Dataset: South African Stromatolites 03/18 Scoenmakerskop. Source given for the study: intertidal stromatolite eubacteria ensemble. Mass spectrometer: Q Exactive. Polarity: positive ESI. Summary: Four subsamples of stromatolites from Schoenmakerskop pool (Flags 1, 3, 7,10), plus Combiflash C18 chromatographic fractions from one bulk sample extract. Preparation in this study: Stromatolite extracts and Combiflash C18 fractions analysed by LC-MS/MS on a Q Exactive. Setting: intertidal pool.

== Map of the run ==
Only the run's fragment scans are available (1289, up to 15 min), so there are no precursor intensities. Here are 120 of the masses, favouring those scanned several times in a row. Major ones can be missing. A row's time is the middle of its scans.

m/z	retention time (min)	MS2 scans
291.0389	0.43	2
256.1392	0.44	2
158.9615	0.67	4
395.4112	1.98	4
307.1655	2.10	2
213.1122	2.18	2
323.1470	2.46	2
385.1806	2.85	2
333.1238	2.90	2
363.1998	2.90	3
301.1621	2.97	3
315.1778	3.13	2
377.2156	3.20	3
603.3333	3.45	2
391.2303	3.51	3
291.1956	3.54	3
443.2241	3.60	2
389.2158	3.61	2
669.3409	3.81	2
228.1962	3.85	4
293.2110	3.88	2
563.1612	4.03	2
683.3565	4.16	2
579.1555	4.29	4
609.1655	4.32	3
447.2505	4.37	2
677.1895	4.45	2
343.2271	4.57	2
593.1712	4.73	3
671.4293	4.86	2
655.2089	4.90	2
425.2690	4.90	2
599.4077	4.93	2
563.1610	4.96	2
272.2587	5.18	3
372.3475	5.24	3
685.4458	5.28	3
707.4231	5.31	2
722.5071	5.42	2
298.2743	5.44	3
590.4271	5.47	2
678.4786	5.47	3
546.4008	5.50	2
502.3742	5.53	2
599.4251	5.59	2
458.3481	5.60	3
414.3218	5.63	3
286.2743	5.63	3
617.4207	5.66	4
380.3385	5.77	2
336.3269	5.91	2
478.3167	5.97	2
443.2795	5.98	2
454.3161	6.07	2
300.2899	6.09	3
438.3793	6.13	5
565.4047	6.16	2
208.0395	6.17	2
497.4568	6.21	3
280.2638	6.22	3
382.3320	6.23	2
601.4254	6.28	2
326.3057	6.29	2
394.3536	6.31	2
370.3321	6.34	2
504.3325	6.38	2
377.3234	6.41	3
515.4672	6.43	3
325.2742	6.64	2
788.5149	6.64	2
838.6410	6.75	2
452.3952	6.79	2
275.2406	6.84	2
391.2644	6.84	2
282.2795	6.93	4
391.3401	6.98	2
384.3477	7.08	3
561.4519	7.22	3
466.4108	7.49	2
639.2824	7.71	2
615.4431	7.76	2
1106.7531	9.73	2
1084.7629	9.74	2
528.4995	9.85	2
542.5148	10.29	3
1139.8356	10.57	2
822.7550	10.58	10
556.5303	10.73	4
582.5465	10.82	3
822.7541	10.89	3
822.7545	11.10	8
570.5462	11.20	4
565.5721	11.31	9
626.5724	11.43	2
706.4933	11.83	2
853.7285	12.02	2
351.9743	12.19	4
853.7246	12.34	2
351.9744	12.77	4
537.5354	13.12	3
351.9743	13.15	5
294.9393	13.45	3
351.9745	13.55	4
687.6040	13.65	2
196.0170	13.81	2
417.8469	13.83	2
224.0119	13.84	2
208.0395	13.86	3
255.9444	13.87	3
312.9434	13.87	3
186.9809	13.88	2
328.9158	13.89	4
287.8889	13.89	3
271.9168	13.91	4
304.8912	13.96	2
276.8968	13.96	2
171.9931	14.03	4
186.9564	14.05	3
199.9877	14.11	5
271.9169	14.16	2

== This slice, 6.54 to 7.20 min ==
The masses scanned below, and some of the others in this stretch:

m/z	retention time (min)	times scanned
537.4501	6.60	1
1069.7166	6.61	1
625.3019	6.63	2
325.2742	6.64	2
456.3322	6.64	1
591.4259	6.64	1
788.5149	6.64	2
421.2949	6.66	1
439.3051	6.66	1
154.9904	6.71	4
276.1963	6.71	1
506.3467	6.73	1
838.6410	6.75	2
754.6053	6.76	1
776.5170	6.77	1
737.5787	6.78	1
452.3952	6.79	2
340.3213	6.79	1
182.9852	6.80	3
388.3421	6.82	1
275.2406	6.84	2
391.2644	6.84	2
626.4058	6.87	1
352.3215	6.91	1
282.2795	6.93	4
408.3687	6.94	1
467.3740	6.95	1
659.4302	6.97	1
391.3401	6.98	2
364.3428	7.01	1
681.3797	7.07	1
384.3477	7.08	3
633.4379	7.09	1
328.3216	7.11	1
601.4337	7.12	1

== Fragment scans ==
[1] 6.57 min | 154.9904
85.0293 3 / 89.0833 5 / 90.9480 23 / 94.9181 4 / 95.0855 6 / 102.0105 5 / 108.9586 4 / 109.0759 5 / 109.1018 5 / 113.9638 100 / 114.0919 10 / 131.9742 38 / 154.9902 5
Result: Reads as iron adduct ion (FeC4H7N2O+). Confidence 0.92.

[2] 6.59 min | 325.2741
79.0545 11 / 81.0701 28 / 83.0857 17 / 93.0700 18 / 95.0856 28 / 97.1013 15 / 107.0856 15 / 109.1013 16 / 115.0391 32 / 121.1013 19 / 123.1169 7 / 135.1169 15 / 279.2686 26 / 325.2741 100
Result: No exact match. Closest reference: FA 20:2 ([M+H]+ 309.2788), shifted by +15.9949 (+O). (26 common, 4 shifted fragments) Ion C20H37O3+, neutral C20H36O3. The scaffold is a hypothesis.
Assigned peaks: 79.0545 = C6H7+; 81.0701 = C6H9+; 83.0857 = C6H11+; 93.0700 = C7H9+; 95.0856 = C7H11+; 97.1013 = C7H13+; 107.0856 = C8H11+; 109.1013 = C8H13+; 121.1013 = C9H13+; 123.1169 = C9H15+; 135.1169 = C10H15+; 325.2741 = C20H37O3+ precursor

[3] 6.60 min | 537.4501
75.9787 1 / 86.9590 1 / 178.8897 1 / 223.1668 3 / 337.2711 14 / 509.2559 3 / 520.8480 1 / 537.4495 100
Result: C31H62NaO5+; most likely C31H62O5 as [M+Na]+. No structure assigned. Another ion of the same compound would help confirm this. Confidence 0.91.
Assigned peaks: 223.1668 = C12H24NaO2+; 337.2711 = C19H38NaO3+; 537.4495 = C31H62NaO5+ precursor

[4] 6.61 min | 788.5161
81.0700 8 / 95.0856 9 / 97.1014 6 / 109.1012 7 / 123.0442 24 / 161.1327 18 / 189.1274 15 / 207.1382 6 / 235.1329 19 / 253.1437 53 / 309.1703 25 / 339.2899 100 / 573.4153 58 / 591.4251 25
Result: Fragments with one fitting formula: 161.1327 C12H17+, 123.0442 C7H7O2+, 109.1012 C8H13+, 97.1014 C7H13+, 95.0856 C7H11+, 81.0700 C6H9+. Formula: undetermined. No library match.

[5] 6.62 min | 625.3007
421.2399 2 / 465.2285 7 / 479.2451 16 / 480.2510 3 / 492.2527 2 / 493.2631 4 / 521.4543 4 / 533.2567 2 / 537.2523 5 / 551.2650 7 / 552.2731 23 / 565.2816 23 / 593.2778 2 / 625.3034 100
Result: C36H41N4O6+; most likely C36H40N4O6 as [M+H]+. No structure assigned. Confidence 0.90.
Possible structures for C36H40N4O6 [M+H]+ (probability): COC(=O)CCC1=C(C)c2cc3[nH]c(cc3C)cc3[nH]c(cc4nc(cc1n2)C(CCC(=O)OC)=C4C)c(CCC(=O)OC)c3C 0.08; COC(=O)CCC1=C(C)c2cc3[nH]c(cc4[nH]c(cc5nc(cc1n2)C(CCC(=O)OC)=C5C)c(=C(C)O)c4C)c(=C(C)O)c3C 0.03; not listed 0.89
Assigned peaks: 421.2399 = C28H29N4+; 479.2451 = C30H31N4O2+; 492.2527 = C33H34NO3+; 493.2631 = C33H35NO3+•; 551.2650 = C33H35N4O4+; 565.2816 = C34H37N4O4+; 593.2778 = C35H37N4O5+; 625.3034 = C36H41N4O6+ precursor

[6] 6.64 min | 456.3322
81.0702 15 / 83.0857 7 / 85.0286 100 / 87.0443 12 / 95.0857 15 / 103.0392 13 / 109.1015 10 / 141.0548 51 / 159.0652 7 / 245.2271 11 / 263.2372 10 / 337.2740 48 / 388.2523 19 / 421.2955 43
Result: Tentative composition C25H46NO6+.
Assigned peaks: 81.0702 = C6H9+; 83.0857 = C6H11+; 85.0286 = C4H5O2+; 87.0443 = C4H7O2+; 95.0857 = C7H11+; 103.0392 = C4H7O3+; 109.1015 = C8H13+; 141.0548 = C7H9O3+; 159.0652 = C7H11O4+; 245.2271 = C18H29+; 263.2372 = C18H31O+; 337.2740 = C21H37O3+; 421.2955 = C25H41O5+

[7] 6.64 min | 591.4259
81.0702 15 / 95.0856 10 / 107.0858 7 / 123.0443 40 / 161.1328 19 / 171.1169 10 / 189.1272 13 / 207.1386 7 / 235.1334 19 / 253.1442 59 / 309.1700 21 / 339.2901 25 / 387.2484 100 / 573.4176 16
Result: C35H59O7+; most likely C35H58O7 as [M+H]+. No structure assigned. Confidence 0.74.
Assigned peaks: 81.0702 = C6H9+; 95.0856 = C7H11+; 107.0858 = C8H11+; 123.0443 = C7H7O2+; 161.1328 = C12H17+; 171.1169 = C13H15+; 189.1272 = C13H17O+; 207.1386 = C13H19O2+; 235.1334 = C14H19O3+; 253.1442 = C14H21O4+; 309.1700 = C17H25O5+; 339.2901 = C21H39O3+; 573.4176 = C35H57O6+

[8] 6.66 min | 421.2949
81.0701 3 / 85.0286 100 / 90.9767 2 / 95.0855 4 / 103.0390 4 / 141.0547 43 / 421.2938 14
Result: The ion is C25H41O5+. Another ion of the same compound would help confirm this. Confidence 0.95.
Assigned peaks: 85.0286 = C4H5O2+; 141.0547 = C7H9O3+; 421.2938 = C25H41O5+ precursor

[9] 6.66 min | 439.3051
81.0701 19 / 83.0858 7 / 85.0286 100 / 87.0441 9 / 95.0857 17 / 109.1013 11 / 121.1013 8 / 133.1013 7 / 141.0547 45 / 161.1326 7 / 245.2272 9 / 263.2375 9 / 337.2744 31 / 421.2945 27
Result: Tentative composition C25H43O6+.
Assigned peaks: 81.0701 = C6H9+; 83.0858 = C6H11+; 85.0286 = C4H5O2+; 87.0441 = C4H7O2+; 95.0857 = C7H11+; 109.1013 = C8H13+; 121.1013 = C9H13+; 133.1013 = C10H13+; 141.0547 = C7H9O3+; 161.1326 = C12H17+; 245.2272 = C18H29+; 263.2375 = C18H31O+; 337.2744 = C21H37O3+; 421.2945 = C25H41O5+

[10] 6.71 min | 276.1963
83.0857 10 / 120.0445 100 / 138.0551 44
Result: [M+H]+ of C17H25NO2; best candidate, uncertain: Menthyl anthranilate, CC1CCC(C(C)C)C(OC(=O)c2ccccc2N)C1. Confidence 0.69. Likely class: Prenol lipids.
Possible structures for C17H25NO2 [M+H]+ (probability): Menthyl anthranilate, CC1CCC(C(C)C)C(OC(=O)c2ccccc2N)C1 0.69; Citronellyl anthranilate, CC(C)=CCCC(C)CCOC(=O)c1ccccc1N 0.15; not listed 0.16
Assigned peaks: 83.0857 = C6H11+; 120.0445 = C7H6NO+; 138.0551 = C7H8NO2+

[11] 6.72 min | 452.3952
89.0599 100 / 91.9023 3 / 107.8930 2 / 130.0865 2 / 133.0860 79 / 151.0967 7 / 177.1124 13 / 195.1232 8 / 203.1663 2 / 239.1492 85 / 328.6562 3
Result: [M+NH4]+ of C24H50O6; probably CCCCCCCCCCCCCCOCCOCCOCCOCCOCCO or a near isomer. Confidence 0.74. Likely class: Organooxygen compounds.
Assigned peaks: 151.0967 = C6H15O4+; 195.1232 = C8H19O5+; 239.1492 = C10H23O6+

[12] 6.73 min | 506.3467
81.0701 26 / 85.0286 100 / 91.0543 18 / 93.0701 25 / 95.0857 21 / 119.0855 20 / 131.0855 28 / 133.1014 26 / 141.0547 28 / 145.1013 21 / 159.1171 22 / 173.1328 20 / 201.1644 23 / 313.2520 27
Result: The ion is C29H48NO6+. Confidence 0.99.
Assigned peaks: 81.0701 = C6H9+; 85.0286 = C4H5O2+; 91.0543 = C7H7+; 93.0701 = C7H9+; 95.0857 = C7H11+; 119.0855 = C9H11+; 131.0855 = C10H11+; 133.1014 = C10H13+; 141.0547 = C7H9O3+; 145.1013 = C11H13+; 159.1171 = C12H15+; 173.1328 = C13H17+; 201.1644 = C15H21+; 313.2520 = C22H33O+

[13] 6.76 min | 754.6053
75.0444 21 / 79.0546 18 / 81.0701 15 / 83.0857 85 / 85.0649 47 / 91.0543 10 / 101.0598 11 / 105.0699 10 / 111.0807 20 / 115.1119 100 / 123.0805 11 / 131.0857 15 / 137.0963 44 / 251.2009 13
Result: Tentative formulas, best first: C40H84NO11+, score 0.77. If C40H84NO11+: fragments: 251.2009 C16H27O2+, 137.0963 C9H13O+, 131.0857 C10H11+, 123.0805 C8H11O+, 115.1119 C7H15O+, 111.0807 C7H11O+, 105.0699 C8H9+, 101.0598 C5H9O2+, 91.0543 C7H7+, 85.0649 C5H9O+, 83.0857 C6H11+, 81.0701 C6H9+, 79.0546 C6H7+, 75.0444 C3H7O2+. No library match.

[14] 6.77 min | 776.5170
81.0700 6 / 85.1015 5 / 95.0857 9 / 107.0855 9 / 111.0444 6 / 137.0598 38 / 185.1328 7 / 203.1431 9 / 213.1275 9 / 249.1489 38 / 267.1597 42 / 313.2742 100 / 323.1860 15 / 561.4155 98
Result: Fragments with one fitting formula: 111.0444 C6H7O2+, 107.0855 C8H11+, 95.0857 C7H11+, 85.1015 C6H13+, 81.0700 C6H9+. Formula: undetermined. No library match.

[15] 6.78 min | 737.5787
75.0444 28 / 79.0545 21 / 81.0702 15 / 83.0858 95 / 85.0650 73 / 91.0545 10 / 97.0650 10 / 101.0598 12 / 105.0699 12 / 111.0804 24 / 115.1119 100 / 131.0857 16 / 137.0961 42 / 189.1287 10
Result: Tentative formulas, best first: C40H81O11+, score 0.83. If right, neutral C40H80O11, [M+H]+. If C40H81O11+: fragment formulas: 137.0961 C9H13O+, 131.0857 C10H11+, 115.1119 C7H15O+, 111.0804 C7H11O+, 105.0699 C8H9+, 101.0598 C5H9O2+, 97.0650 C6H9O+, 91.0545 C7H7+, 85.0650 C5H9O+, 83.0858 C6H11+, 81.0702 C6H9+, 79.0545 C6H7+, 75.0444 C3H7O2+. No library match.

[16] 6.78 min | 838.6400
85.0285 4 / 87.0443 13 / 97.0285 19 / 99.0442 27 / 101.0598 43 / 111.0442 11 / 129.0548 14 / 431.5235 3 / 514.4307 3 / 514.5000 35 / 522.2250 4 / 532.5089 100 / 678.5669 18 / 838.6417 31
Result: Fragments with one fitting formula: 129.0548 C6H9O3+, 111.0442 C6H7O2+, 101.0598 C5H9O2+, 99.0442 C5H7O2+, 97.0285 C5H5O2+, 87.0443 C4H7O2+. Formula: undetermined. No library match.

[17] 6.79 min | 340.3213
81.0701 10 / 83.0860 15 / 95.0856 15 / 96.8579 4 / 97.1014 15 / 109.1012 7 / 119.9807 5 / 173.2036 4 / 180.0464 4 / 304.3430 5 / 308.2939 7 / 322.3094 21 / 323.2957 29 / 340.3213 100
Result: Probably NAE 19:1, C21H41NO2, as [M+H]+. Confidence 0.81.
Assigned peaks: 81.0701 = C6H9+; 83.0860 = C6H11+; 95.0856 = C7H11+; 97.1014 = C7H13+; 109.1012 = C8H13+; 308.2939 = C20H38NO+; 322.3094 = C21H40NO+; 323.2957 = C21H39O2+; 340.3213 = C21H42NO2+ precursor

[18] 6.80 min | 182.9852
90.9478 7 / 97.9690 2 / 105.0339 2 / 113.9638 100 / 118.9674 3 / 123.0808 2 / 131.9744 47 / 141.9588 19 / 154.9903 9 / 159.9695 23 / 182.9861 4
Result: Reads as inorganic or metal-containing ion. Confidence 0.80.

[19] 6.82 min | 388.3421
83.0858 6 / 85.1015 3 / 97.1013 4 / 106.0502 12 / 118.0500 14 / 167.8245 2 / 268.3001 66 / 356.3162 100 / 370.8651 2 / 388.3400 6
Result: The ion is C22H46NO4+. Confidence 0.98.
Assigned peaks: 83.0858 = C6H11+; 97.1013 = C7H13+; 106.0502 = C3H8NO3+; 118.0500 = C4H8NO3+; 268.3001 = C18H38N+; 356.3162 = C21H42NO3+; 388.3400 = C22H46NO4+ precursor

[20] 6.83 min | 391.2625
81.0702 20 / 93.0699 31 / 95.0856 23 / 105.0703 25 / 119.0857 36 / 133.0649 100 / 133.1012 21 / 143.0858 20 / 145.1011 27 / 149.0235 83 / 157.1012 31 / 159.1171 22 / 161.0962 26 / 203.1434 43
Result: Tentative composition C27H35O2+. Confidence 0.61.
Possible structures for C27H34O2 [M+H]+ (probability): CC(C=CC=O)=CC=CC=C(C)C=CC=C(C)C=CC1=C(C)C(=O)CCC1(C)C (in silico) 0.21; not listed 0.79
Assigned peaks: 81.0702 = C6H9+; 93.0699 = C7H9+; 95.0856 = C7H11+; 105.0703 = C8H9+; 119.0857 = C9H11+; 133.0649 = C9H9O+; 133.1012 = C10H13+; 143.0858 = C11H11+; 145.1011 = C11H13+; 157.1012 = C12H13+; 159.1171 = C12H15+; 161.0962 = C11H13O+; 203.1434 = C14H19O+

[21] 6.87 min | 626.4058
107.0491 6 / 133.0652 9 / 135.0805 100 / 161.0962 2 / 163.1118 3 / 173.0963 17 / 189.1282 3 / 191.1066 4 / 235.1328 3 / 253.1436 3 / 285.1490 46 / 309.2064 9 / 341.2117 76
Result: C37H56NO7+; most likely C37H52O7 as [M+NH4]+. No structure assigned. Confidence 0.95. Likely class: Benzene and substituted derivatives.
Assigned peaks: 107.0491 = C7H7O+; 133.0652 = C9H9O+; 135.0805 = C9H11O+; 173.0963 = C12H13O+; 191.1066 = C12H15O2+; 285.1490 = C18H21O3+; 309.2064 = C18H29O4+; 341.2117 = C22H29O3+

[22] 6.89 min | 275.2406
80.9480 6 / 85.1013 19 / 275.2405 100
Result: C16H35OS+; most likely C16H34OS as [M+H]+. No structure assigned. A better scan would help confirm this. Confidence 0.73.
Possible structures for C16H34OS [M+H]+ (probability): 1-octylsulfinyloctane, CCCCCCCCS(=O)CCCCCCCC 0.27; 1-sulfanylhexadecan-2-ol, CCCCCCCCCCCCCCC(O)CS 0.03; not listed 0.70
Assigned peaks: 85.1013 = C6H13+; 275.2405 = C16H35OS+ precursor

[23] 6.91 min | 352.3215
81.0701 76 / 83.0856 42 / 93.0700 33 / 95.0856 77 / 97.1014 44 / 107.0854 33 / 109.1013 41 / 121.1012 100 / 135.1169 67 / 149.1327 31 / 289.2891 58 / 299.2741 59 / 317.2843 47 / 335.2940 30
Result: The ion is C22H42NO2+. Confidence 1.00.
Assigned peaks: 81.0701 = C6H9+; 83.0856 = C6H11+; 93.0700 = C7H9+; 95.0856 = C7H11+; 97.1014 = C7H13+; 107.0854 = C8H11+; 109.1013 = C8H13+; 121.1012 = C9H13+; 135.1169 = C10H15+; 149.1327 = C11H17+; 289.2891 = C21H37+; 299.2741 = C22H35+; 317.2843 = C22H37O+; 335.2940 = C22H39O2+

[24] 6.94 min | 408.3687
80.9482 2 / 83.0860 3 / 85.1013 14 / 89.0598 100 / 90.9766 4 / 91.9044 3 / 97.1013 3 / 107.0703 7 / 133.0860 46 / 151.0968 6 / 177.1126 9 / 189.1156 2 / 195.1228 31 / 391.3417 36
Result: Tentatively 2-[2-[2-(2-tetradecoxyethoxy)ethoxy]ethoxy]ethanol, CCCCCCCCCCCCCCOCCOCCOCCOCCO or a related isomer (C22H46O5, [M+NH4]+). Confidence 0.68. Likely class: Organooxygen compounds.
Assigned peaks: 85.1013 = C6H13+; 107.0703 = C4H11O3+; 151.0968 = C6H15O4+; 195.1228 = C8H19O5+; 391.3417 = C22H47O5+

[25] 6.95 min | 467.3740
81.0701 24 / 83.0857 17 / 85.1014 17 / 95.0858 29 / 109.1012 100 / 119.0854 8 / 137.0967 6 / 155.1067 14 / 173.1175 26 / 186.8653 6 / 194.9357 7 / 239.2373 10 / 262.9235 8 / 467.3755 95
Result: Tentative composition C28H51O5+. Confidence 0.73.
Assigned peaks: 81.0701 = C6H9+; 83.0857 = C6H11+; 85.1014 = C6H13+; 95.0858 = C7H11+; 109.1012 = C8H13+; 119.0854 = C9H11+; 137.0967 = C9H13O+; 155.1067 = C9H15O2+; 173.1175 = C9H17O3+; 239.2373 = C16H31O+; 467.3755 = C28H51O5+ precursor

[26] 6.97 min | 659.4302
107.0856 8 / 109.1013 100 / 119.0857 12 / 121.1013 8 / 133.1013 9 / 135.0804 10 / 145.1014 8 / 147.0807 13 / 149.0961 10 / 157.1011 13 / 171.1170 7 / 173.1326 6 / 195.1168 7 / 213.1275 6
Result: Putatively Fucoxanthin (C42H58O6, [M+H]+): CC(=O)OC1CC(C)(C)C(=C=CC(C)=CC=CC(C)=CC=CC=C(C)C=CC=C(C)C(=O)CC23OC2(C)CC(O)CC3(C)C)C(C)(O)C1. Class: Lipids and lipid-like molecules / Prenol lipids.
Assigned peaks: 107.0856 = C8H11+; 109.1013 = C8H13+; 119.0857 = C9H11+; 121.1013 = C9H13+; 133.1013 = C10H13+; 135.0804 = C9H11O+; 145.1014 = C11H13+; 147.0807 = C10H11O+; 149.0961 = C10H13O+; 157.1011 = C12H13+; 171.1170 = C13H15+; 173.1326 = C13H17+; 195.1168 = C15H15+; 213.1275 = C15H17O+

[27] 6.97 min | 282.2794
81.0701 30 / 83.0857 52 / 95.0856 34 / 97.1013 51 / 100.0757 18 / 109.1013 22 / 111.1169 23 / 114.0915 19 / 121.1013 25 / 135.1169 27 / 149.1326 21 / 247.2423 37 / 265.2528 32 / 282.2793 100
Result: A weak lead: FA 18:1 amide, C18H35NO, [M+H]+. Confidence 0.52.
Assigned peaks: 81.0701 = C6H9+; 83.0857 = C6H11+; 95.0856 = C7H11+; 97.1013 = C7H13+; 100.0757 = C5H10NO+; 109.1013 = C8H13+; 111.1169 = C8H15+; 114.0915 = C6H12NO+; 121.1013 = C9H13+; 135.1169 = C10H15+; 149.1326 = C11H17+; 247.2423 = C18H31+; 265.2528 = C18H33O+; 282.2793 = C18H36NO+ precursor

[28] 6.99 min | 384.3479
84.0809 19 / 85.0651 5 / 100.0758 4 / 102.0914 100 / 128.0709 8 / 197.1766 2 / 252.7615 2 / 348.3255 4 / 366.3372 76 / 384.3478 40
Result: C23H46NO3+; most likely C23H45NO3 as [M+H]+. No structure assigned. Confidence 0.99.
Assigned peaks: 84.0809 = C5H10N+; 85.0651 = C5H9O+; 102.0914 = C5H12NO+; 128.0709 = C6H10NO2+; 366.3372 = C23H44NO2+; 384.3478 = C23H46NO3+ precursor

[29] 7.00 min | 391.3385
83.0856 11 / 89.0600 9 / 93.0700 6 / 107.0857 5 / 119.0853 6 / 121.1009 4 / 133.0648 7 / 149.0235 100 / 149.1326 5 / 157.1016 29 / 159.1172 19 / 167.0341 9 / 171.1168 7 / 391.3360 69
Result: Fragments with one fitting formula: 171.1168 C13H15+, 159.1172 C12H15+, 157.1016 C12H13+, 119.0853 C9H11+, 93.0700 C7H9+, 89.0600 C4H9O2+, 83.0856 C6H11+. Formula: undetermined. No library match.

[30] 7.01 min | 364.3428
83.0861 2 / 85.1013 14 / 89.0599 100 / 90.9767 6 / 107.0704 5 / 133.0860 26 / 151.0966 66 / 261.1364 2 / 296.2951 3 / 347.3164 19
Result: Tentatively 2-[2-(2-tetradecoxyethoxy)ethoxy]ethanol, CCCCCCCCCCCCCCOCCOCCOCCO or a related isomer (C20H42O4, [M+NH4]+). Confidence 0.61. Likely class: Organooxygen compounds.
Assigned peaks: 85.1013 = C6H13+; 107.0704 = C4H11O3+; 151.0966 = C6H15O4+; 347.3164 = C20H43O4+

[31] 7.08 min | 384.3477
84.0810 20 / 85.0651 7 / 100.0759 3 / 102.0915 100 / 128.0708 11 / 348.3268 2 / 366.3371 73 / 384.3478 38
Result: C23H46NO3+; most likely C23H45NO3 as [M+H]+. No structure assigned. Confidence 0.99.
Assigned peaks: 84.0810 = C5H10N+; 85.0651 = C5H9O+; 102.0915 = C5H12NO+; 128.0708 = C6H10NO2+; 366.3371 = C23H44NO2+; 384.3478 = C23H46NO3+ precursor

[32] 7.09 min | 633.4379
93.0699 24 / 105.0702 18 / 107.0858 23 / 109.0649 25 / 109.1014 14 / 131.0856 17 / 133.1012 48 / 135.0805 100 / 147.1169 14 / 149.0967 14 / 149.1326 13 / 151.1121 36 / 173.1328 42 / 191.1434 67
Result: Tentative formulas, best first: C37H61O8+, score 0.57. If right, neutral C37H60O8, [M+H]+. If C37H61O8+: fragment formulas: 191.1434 C13H19O+, 173.1328 C13H17+, 151.1121 C10H15O+, 149.1326 C11H17+, 149.0967 C10H13O+, 147.1169 C11H15+, 135.0805 C9H11O+, 133.1012 C10H13+, 131.0856 C10H11+, 109.1014 C8H13+, 109.0649 C7H9O+, 107.0858 C8H11+, 105.0702 C8H9+, 93.0699 C7H9+. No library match.

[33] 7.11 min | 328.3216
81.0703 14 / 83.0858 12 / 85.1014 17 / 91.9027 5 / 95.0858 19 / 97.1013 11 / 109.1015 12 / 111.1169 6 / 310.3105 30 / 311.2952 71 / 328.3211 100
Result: [M+H]+ of C20H41NO2; probably NAE 18:0, CCCCCCCCCCCCCCCCCC(=O)NCCO or a near isomer. Confidence 0.82. Likely class: Organonitrogen compounds.
Assigned peaks: 81.0703 = C6H9+; 83.0858 = C6H11+; 85.1014 = C6H13+; 95.0858 = C7H11+; 97.1013 = C7H13+; 109.1015 = C8H13+; 111.1169 = C8H15+; 310.3105 = C20H40NO+; 311.2952 = C20H39O2+; 328.3211 = C20H42NO2+ precursor

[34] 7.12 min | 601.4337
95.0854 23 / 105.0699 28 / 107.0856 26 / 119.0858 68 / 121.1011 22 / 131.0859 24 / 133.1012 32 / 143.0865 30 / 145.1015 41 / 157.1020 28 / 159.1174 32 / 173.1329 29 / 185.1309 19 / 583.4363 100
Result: Fragments with one fitting formula: 173.1329 C13H17+, 159.1174 C12H15+, 157.1020 C12H13+, 145.1015 C11H13+, 133.1012 C10H13+, 131.0859 C10H11+, 121.1011 C9H13+, 119.0858 C9H11+, 107.0856 C8H11+, 105.0699 C8H9+, 95.0854 C7H11+. Formula: undetermined. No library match.

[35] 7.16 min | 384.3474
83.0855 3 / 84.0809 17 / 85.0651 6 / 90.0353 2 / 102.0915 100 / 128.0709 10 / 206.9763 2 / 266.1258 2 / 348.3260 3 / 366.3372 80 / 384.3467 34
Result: C23H46NO3+; most likely C23H45NO3 as [M+H]+. No structure assigned. Confidence 0.99.
Assigned peaks: 84.0809 = C5H10N+; 85.0651 = C5H9O+; 102.0915 = C5H12NO+; 128.0709 = C6H10NO2+; 366.3372 = C23H44NO2+; 384.3467 = C23H46NO3+ precursor

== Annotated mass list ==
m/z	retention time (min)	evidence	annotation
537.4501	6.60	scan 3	probably C31H62O5 [M+Na]+
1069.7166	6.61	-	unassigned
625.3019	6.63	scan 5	probably C36H40N4O6 [M+H]+
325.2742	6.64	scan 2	probably C20H36O3 [M+H]+
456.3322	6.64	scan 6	tentatively C25H46NO6+
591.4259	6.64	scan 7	probably C35H58O7 [M+H]+
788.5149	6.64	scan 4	unassigned
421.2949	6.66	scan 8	probably C25H41O5+
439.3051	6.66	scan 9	tentatively C25H43O6+
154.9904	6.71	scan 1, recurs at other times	probably an iron adduct ion (perhaps background, or a peak's tail)
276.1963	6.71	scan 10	tentatively Menthyl anthranilate, C17H25NO2 [M+H]+
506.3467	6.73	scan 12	C29H48NO6+
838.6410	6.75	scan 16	unassigned
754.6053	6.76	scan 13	unassigned
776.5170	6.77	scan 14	unassigned
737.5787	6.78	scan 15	unassigned
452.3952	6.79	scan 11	likely CCCCCCCCCCCCCCOCCOCCOCCOCCOCCO or an isomer, C24H50O6 [M+NH4]+, usually a lab contaminant
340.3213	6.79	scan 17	likely NAE 19:1, C21H41NO2 [M+H]+
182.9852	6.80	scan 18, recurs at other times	probably an inorganic or metal-containing ion (perhaps background, or a peak's tail)
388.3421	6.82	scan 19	C22H46NO4+
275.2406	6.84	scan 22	probably C16H34OS [M+H]+
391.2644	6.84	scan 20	tentatively C27H35O2+
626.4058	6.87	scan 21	probably C37H52O7 [M+NH4]+
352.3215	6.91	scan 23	C22H42NO2+
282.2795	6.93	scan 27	tentatively FA 18:1 amide, C18H35NO [M+H]+, usually a lab contaminant
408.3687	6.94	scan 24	tentatively 2-[2-[2-(2-tetradecoxyethoxy)ethoxy]ethoxy]ethanol or an isomer, C22H46O5 [M+NH4]+, usually a lab contaminant
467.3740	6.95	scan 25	tentatively C28H51O5+
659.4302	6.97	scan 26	putatively Fucoxanthin, C42H58O6 [M+H]+
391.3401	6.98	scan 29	unassigned
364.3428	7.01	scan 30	tentatively 2-[2-(2-tetradecoxyethoxy)ethoxy]ethanol or an isomer, C20H42O4 [M+NH4]+, usually a lab contaminant
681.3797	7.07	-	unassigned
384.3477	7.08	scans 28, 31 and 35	probably C23H45NO3 [M+H]+
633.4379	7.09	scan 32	unassigned
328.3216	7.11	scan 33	likely NAE 18:0 or an isomer, C20H41NO2 [M+H]+
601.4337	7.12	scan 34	unassigned